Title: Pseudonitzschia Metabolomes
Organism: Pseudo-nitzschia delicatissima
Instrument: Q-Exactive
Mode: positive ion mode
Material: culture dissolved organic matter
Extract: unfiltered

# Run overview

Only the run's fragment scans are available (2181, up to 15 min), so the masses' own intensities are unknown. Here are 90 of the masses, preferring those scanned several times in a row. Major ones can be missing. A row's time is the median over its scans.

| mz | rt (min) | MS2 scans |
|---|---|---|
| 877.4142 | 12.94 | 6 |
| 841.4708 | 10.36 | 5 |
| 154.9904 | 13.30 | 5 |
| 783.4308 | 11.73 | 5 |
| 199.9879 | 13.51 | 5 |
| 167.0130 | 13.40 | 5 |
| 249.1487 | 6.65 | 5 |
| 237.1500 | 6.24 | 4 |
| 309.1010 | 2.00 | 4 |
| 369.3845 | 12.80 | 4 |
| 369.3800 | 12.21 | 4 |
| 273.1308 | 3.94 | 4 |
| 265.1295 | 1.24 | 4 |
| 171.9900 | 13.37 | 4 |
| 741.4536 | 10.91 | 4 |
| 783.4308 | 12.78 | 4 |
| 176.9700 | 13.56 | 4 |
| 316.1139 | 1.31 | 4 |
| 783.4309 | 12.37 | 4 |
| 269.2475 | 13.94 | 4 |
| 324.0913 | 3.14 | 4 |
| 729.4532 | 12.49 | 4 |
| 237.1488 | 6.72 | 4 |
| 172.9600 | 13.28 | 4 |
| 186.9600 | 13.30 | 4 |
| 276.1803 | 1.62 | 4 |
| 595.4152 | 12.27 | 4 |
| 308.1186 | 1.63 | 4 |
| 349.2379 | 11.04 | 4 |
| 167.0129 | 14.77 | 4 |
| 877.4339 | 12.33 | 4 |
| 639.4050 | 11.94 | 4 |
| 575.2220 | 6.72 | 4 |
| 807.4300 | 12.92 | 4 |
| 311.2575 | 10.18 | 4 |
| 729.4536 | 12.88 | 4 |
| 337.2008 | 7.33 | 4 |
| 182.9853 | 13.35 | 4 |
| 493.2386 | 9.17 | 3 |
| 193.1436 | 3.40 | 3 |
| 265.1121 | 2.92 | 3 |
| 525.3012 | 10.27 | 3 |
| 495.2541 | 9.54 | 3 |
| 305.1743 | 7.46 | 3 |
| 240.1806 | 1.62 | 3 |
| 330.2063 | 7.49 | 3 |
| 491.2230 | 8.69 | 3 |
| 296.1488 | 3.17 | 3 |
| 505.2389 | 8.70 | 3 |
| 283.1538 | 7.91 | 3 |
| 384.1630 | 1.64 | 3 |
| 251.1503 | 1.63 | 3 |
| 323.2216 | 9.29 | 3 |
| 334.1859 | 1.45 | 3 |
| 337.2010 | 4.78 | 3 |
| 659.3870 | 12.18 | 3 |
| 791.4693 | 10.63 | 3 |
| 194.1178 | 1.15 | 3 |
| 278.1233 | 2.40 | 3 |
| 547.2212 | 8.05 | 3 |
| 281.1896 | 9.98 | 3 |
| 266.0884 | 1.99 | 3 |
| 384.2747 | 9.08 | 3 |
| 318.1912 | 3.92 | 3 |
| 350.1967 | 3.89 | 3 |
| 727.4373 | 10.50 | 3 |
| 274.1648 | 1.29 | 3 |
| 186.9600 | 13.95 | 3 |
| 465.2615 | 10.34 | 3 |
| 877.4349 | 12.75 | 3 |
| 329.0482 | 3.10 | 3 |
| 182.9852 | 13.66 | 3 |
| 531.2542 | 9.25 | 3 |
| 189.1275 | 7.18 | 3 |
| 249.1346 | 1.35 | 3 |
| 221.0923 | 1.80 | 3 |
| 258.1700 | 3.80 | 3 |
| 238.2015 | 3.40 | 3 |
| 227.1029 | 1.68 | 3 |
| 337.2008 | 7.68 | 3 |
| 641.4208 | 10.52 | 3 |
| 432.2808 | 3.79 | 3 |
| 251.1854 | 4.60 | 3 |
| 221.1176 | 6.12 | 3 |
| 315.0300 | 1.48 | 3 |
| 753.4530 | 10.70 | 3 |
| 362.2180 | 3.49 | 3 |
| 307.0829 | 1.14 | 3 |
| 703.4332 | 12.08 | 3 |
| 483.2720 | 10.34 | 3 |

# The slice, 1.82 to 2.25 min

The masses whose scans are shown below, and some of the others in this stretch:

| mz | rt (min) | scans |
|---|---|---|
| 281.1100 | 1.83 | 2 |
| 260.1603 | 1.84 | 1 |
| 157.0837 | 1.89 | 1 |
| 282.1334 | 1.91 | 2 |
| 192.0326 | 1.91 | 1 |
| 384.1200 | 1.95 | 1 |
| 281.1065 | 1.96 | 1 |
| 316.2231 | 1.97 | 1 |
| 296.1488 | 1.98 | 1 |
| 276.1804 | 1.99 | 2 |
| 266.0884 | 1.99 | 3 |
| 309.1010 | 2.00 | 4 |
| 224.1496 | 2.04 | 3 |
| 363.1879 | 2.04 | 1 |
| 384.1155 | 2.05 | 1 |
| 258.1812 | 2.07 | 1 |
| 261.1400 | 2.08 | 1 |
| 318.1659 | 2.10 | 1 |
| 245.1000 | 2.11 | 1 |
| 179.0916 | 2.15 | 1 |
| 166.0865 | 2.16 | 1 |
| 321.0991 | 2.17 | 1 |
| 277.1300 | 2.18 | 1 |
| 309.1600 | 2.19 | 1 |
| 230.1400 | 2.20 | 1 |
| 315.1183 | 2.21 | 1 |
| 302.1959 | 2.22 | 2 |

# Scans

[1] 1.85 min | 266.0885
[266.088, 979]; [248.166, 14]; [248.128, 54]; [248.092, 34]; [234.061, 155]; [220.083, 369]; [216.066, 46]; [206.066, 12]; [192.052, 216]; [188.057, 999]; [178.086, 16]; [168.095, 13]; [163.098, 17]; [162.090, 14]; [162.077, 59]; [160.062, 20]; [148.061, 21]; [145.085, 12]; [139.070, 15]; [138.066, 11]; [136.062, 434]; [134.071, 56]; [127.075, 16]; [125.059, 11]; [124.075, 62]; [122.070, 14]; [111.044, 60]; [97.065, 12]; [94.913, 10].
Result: Likely formula C10H11N5O4 ([M+H]+, ion C10H12N5O4+). Likely class: Carboxylic acids and derivatives.
Candidates for C10H11N5O4 [M+H]+, with the chance of each:
  COC(=O)CC(Nc1ncnc2nc[nH]c12)C(=O)O (in silico), p=0.10
  2-(7H-purin-6-ylamino)pentanedioic acid, O=C(O)CCC(Nc1ncnc2nc[nH]c12)C(=O)O, p=0.04
  something else, p=0.86
Peak formulas, by exact mass:
  266.088: C10H12N5O4+ precursor
  220.083: C9H10N5O2+ (loss of CH2O2)
  192.052: C7H6N5O2+ (loss of C3H6O2)
  188.057: C8H6N5O+ (loss of C2H6O3)
  136.062: C5H6N5+
  134.071: C7H8N3+
  124.075: C7H10NO+
  111.044: C6H7O2+

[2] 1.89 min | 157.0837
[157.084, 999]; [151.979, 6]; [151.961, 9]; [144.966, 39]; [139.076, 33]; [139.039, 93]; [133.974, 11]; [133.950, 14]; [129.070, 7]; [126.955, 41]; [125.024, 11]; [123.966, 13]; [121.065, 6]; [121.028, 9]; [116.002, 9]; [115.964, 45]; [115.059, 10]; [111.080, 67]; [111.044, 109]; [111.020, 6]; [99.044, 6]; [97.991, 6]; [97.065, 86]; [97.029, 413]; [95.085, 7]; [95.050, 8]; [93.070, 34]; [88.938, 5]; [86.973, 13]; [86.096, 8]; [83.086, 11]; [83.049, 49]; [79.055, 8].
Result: Low-mass fragments fit 111.044 C6H7O2+, 97.029 C5H5O2+, 83.049 C5H7O+. Formula: undetermined. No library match.

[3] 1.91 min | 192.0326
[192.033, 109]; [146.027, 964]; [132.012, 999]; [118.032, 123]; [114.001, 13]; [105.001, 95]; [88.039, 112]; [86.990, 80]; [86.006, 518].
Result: Likely formula C6H9NO4S ([M+H]+, ion C6H10NO4S+). Likely class: Carboxylic acids and derivatives.
Peak formulas, by exact mass:
  192.033: C6H10NO4S+ precursor
  146.027: C5H8NO2S+ (loss of CH2O2)
  132.012: C4H6NO2S+ (loss of C2H4O2)
  118.032: C4H8NOS+ (loss of C2H2O3)
  105.001: C3H5O2S+ (loss of C3H5NO2)
  88.039: C3H6NO2+
  86.990: C3H3OS+
  86.006: C3H4NS+

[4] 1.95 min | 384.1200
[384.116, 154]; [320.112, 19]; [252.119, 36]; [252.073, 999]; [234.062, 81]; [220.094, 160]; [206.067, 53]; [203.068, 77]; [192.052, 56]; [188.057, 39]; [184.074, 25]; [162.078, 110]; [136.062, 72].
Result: Low-mass fragments fit 162.078 C7H8N5+, 136.062 C5H6N5+. Formula: undetermined. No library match.

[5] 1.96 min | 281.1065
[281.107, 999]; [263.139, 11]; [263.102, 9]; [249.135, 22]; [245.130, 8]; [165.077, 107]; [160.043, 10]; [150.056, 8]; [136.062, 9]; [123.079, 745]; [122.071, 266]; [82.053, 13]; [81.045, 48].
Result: [M+H]+ of C12H16N4O2S; best candidate, uncertain: Cc1ncc(Cn2c(C)c(CCO)sc2=O)c(N)n1.
Candidates for C12H16N4O2S [M+H]+, with the chance of each:
  Cc1ncc(Cn2c(C)c(CCO)sc2=O)c(N)n1, p=0.66
  something else, p=0.34
Peak formulas, by exact mass:
  281.107: C12H17N4O2S+ precursor
  165.077: C7H9N4O+
  123.079: C6H9N3+•
  122.071: C6H8N3+
  81.045: C4H5N2+

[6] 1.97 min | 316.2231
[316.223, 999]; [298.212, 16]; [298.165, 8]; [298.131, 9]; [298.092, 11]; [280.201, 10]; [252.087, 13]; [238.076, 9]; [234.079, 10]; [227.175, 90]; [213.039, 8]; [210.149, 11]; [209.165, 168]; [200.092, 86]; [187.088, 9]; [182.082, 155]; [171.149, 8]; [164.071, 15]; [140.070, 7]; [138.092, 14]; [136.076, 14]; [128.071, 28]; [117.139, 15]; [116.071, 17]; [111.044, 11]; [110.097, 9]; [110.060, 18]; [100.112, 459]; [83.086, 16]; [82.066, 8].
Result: Best ion formula, uncertain: C15H30N3O4+.
Peak formulas, by exact mass:
  316.223: C15H30N3O4+ precursor
  227.175: C12H23N2O2+ (loss of C3H7NO2)
  209.165: C12H21N2O+
  200.092: C9H14NO4+
  128.071: C6H10NO2+
  100.112: C6H14N+

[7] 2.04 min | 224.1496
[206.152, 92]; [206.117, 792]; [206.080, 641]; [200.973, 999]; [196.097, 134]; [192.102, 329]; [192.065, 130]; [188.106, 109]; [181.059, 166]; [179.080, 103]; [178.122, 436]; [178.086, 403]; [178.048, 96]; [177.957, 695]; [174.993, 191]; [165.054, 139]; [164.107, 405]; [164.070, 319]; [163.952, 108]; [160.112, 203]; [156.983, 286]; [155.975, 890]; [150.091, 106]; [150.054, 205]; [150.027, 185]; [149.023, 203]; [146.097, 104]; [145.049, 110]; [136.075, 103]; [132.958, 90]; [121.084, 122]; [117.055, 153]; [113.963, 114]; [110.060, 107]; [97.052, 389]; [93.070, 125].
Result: Best ion formula, uncertain: C9H22NO5+. Another ion of the same compound would help confirm this.

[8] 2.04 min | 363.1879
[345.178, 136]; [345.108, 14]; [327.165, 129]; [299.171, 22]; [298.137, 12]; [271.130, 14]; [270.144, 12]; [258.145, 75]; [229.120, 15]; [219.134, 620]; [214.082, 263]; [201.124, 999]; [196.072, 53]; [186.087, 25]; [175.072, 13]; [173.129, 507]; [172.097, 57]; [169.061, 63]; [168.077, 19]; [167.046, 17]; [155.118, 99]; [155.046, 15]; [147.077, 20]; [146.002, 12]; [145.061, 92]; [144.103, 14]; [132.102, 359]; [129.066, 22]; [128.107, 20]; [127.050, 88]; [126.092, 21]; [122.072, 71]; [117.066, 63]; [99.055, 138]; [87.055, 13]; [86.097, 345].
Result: Likely formula C14H26N4O7 ([M+H]+, ion C14H27N4O7+).
Peak formulas, by exact mass:
  345.178: C14H25N4O6+ (loss of H2O)
  258.145: C11H20N3O4+
  219.134: C9H19N2O4+
  214.082: C8H12N3O4+
  201.124: C9H17N2O3+
  196.072: C8H10N3O3+
  173.129: C8H17N2O2+
  172.097: C8H14NO3+
  169.061: C7H9N2O3+
  155.118: C8H15N2O+
  145.061: C5H9N2O3+
  132.102: C6H14NO2+
  127.050: C5H7N2O2+
  122.072: C6H8N3+
  117.066: C4H9N2O2+
  99.055: C4H7N2O+
  86.097: C5H12N+

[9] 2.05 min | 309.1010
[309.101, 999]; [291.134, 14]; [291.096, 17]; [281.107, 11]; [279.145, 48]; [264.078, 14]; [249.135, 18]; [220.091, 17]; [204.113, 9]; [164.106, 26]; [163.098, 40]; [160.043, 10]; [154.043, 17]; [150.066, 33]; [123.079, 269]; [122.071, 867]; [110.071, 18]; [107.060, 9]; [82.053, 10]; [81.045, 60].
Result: [M+H]+ of C13H16N4O3S; best candidate, uncertain: cycotiamine, CC(=C1CCOC(=O)S1)N(C=O)Cc1cnc(C)nc1N.
Candidates for C13H16N4O3S [M+H]+, with the chance of each:
  cycotiamine, CC(=C1CCOC(=O)S1)N(C=O)Cc1cnc(C)nc1N, p=0.53
  something else, p=0.47
Peak formulas, by exact mass:
  309.101: C13H17N4O3S+ precursor
  163.098: C8H11N4+
  123.079: C6H9N3+•
  122.071: C6H8N3+
  81.045: C4H5N2+

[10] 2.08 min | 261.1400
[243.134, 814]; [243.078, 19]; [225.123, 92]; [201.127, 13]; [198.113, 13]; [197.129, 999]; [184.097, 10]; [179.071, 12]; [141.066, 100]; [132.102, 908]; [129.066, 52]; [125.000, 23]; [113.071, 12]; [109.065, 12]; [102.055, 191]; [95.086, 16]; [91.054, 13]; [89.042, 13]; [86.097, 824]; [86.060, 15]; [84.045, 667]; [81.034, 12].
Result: Low-mass fragments fit 132.102 C6H14NO2+, 129.066 C5H9N2O2+, 102.055 C4H8NO2+, 86.097 C5H12N+, 84.045 C4H6NO+. Often a marker: 86.097 (leucine or isoleucine immonium), 84.045 (glutamate or glutamine fragment); isomers are possible. Formula: undetermined. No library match.

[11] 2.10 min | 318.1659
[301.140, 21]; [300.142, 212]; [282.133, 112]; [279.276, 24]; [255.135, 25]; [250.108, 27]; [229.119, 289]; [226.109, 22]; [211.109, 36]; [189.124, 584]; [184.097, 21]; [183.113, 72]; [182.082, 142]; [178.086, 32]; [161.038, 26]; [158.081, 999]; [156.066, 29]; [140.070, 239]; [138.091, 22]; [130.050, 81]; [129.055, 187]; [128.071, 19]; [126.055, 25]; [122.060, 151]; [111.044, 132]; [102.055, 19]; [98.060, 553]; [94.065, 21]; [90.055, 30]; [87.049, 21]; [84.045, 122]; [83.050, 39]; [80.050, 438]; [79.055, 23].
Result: Composition C13H24N3O6+; not identified further.
Peak formulas, by exact mass:
  229.119: C10H17N2O4+ (loss of C3H7NO2)
  189.124: C8H17N2O3+
  183.113: C9H15N2O2+
  182.082: C9H12NO3+
  158.081: C7H12NO3+
  140.070: C7H10NO2+
  130.050: C5H8NO3+
  129.055: C6H9O3+
  122.060: C7H8NO+
  111.044: C6H7O2+
  98.060: C5H8NO+
  84.045: C4H6NO+
  80.050: C5H6N+

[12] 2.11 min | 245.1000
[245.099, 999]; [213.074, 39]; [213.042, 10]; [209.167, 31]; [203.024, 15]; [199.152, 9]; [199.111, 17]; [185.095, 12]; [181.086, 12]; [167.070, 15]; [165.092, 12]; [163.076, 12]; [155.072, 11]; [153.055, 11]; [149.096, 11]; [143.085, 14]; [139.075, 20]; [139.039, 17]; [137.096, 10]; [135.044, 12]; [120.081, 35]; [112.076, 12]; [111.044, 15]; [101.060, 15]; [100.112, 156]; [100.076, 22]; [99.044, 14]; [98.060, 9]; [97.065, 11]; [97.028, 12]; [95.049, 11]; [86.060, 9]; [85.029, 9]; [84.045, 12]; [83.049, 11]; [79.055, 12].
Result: Precursor loses CH4O to 213.074. Low-mass fragments fit 143.085 C11H11+, 139.039 C7H7O3+, 137.096 C9H13O+, 120.081 C8H10N+, 112.076 C6H10NO+, 101.060 C5H9O2+, 100.076 C5H10NO+, 98.060 C5H8NO+, 97.028 C5H5O2+, 95.049 C6H7O+, 86.060 C4H8NO+, 84.045 C4H6NO+, 83.049 C5H7O+, 79.055 C6H7+. Often a marker: 120.081 (phenylalanine immonium); isomers are possible. Formula: undetermined. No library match.

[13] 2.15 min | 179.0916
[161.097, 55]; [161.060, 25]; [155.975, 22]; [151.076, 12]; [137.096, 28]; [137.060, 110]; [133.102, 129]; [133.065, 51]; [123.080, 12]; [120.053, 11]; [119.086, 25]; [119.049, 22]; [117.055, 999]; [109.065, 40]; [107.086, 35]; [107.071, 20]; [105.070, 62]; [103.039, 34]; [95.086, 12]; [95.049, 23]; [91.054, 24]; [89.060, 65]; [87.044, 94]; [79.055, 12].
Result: Likely formula C7H14O5 ([M+H]+, ion C7H15O5+).
Peak formulas, by exact mass:
  117.055: C5H9O3+ (loss of C2H6O2)
  89.060: C4H9O2+ (loss of C3H6O3)
  87.044: C4H7O2+ (loss of C3H8O3)

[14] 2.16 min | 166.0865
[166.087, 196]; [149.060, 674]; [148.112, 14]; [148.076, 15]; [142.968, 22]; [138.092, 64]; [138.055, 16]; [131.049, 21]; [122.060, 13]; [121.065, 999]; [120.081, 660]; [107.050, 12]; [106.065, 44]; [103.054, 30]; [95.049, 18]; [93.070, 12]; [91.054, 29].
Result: Likely formula C9H11NO2 ([M+H]+, ion C9H12NO2+).
Peak formulas, by exact mass:
  166.087: C9H12NO2+ precursor
  149.060: C9H9O2+ (loss of NH3)
  138.092: C8H12NO+ (loss of CO)
  121.065: C8H9O+ (loss of CH3NO)
  120.081: C8H10N+ (loss of CH2O2)
  106.065: C7H8N+ (loss of C2H4O2)

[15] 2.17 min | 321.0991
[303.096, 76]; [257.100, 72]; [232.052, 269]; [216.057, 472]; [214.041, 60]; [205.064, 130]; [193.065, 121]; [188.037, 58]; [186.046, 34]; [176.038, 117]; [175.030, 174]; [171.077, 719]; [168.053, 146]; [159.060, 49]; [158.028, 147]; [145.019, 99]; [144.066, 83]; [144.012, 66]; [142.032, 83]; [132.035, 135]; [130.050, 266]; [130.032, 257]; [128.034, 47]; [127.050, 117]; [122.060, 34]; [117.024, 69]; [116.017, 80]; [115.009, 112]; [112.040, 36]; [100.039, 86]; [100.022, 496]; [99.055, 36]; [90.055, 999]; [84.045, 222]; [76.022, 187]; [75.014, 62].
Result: Low-mass fragments fit 130.050 C5H8NO3+, 127.050 C5H7N2O2+, 100.039 C4H6NO2+, 90.055 C3H8NO2+, 84.045 C4H6NO+. Often a marker: 84.045 (glutamate or glutamine fragment); isomers are possible. Formula: undetermined. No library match.

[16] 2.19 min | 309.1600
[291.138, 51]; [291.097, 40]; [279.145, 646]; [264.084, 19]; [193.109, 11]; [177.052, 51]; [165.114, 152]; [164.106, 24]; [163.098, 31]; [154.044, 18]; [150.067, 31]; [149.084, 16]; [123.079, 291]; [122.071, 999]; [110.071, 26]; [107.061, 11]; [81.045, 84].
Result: Low-mass fragments fit 165.114 C8H13N4+, 122.071 C6H8N3+, 81.045 C4H5N2+. Formula: undetermined. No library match.

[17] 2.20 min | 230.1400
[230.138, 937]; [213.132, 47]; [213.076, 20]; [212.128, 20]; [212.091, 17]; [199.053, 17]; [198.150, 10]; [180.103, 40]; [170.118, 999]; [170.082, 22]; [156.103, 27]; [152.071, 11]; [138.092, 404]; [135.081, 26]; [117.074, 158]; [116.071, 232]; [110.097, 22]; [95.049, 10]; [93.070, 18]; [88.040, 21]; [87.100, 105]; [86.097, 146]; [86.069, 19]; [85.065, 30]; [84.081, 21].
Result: Likely formula C11H19NO4 ([M+H]+, ion C11H20NO4+).
Peak formulas, by exact mass:
  230.138: C11H20NO4+ precursor
  180.103: C10H14NO2+
  170.118: C9H16NO2+ (loss of C2H4O2)
  138.092: C8H12NO+ (loss of C3H8O3)
  116.071: C5H10NO2+
  86.097: C5H12N+

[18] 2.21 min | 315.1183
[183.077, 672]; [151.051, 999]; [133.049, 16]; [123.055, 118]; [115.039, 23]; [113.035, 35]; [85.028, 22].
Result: Precursor loses C5H8O4 to 183.077. Candidate ion formulas, none certain: C13H19N2O7+ 0.79. If right, neutral C13H18N2O7, [M+H]+. Assuming C13H19N2O7+: fragments: 183.077 C8H11N2O3+, 151.051 C7H7N2O2+, 123.055 C6H7N2O+. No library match.

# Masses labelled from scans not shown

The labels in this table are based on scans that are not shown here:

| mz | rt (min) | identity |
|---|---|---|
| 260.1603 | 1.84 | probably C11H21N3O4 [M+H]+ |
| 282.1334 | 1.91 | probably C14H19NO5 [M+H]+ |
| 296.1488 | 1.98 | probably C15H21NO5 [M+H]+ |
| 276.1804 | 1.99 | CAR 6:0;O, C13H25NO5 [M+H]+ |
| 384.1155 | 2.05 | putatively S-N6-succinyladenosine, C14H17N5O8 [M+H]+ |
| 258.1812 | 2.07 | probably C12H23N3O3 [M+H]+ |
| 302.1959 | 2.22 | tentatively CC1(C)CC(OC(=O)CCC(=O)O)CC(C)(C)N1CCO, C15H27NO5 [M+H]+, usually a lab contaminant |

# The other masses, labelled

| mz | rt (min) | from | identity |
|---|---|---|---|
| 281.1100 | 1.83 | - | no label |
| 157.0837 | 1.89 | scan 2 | no label |
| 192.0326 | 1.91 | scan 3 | probably C6H9NO4S [M+H]+ |
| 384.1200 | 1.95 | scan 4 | no label |
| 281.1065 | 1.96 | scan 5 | tentatively Cc1ncc(Cn2c(C)c(CCO)sc2=O)c(N)n1, C12H16N4O2S [M+H]+ |
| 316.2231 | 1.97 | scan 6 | tentatively C15H30N3O4+ |
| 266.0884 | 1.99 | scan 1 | probably C10H11N5O4 [M+H]+ |
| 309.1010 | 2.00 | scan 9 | tentatively cycotiamine, C13H16N4O3S [M+H]+ |
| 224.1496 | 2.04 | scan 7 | tentatively C9H22NO5+ |
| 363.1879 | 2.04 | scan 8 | probably C14H26N4O7 [M+H]+ |
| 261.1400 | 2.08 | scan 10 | no label |
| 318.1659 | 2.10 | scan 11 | C13H24N3O6+ |
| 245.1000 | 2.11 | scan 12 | no label |
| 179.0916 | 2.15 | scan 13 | probably C7H14O5 [M+H]+ |
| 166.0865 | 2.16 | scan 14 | probably C9H11NO2 [M+H]+ |
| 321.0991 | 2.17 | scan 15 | no label |
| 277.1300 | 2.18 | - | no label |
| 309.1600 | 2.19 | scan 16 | no label |
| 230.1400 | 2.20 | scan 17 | probably C11H19NO4 [M+H]+ |
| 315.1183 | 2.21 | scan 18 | no label |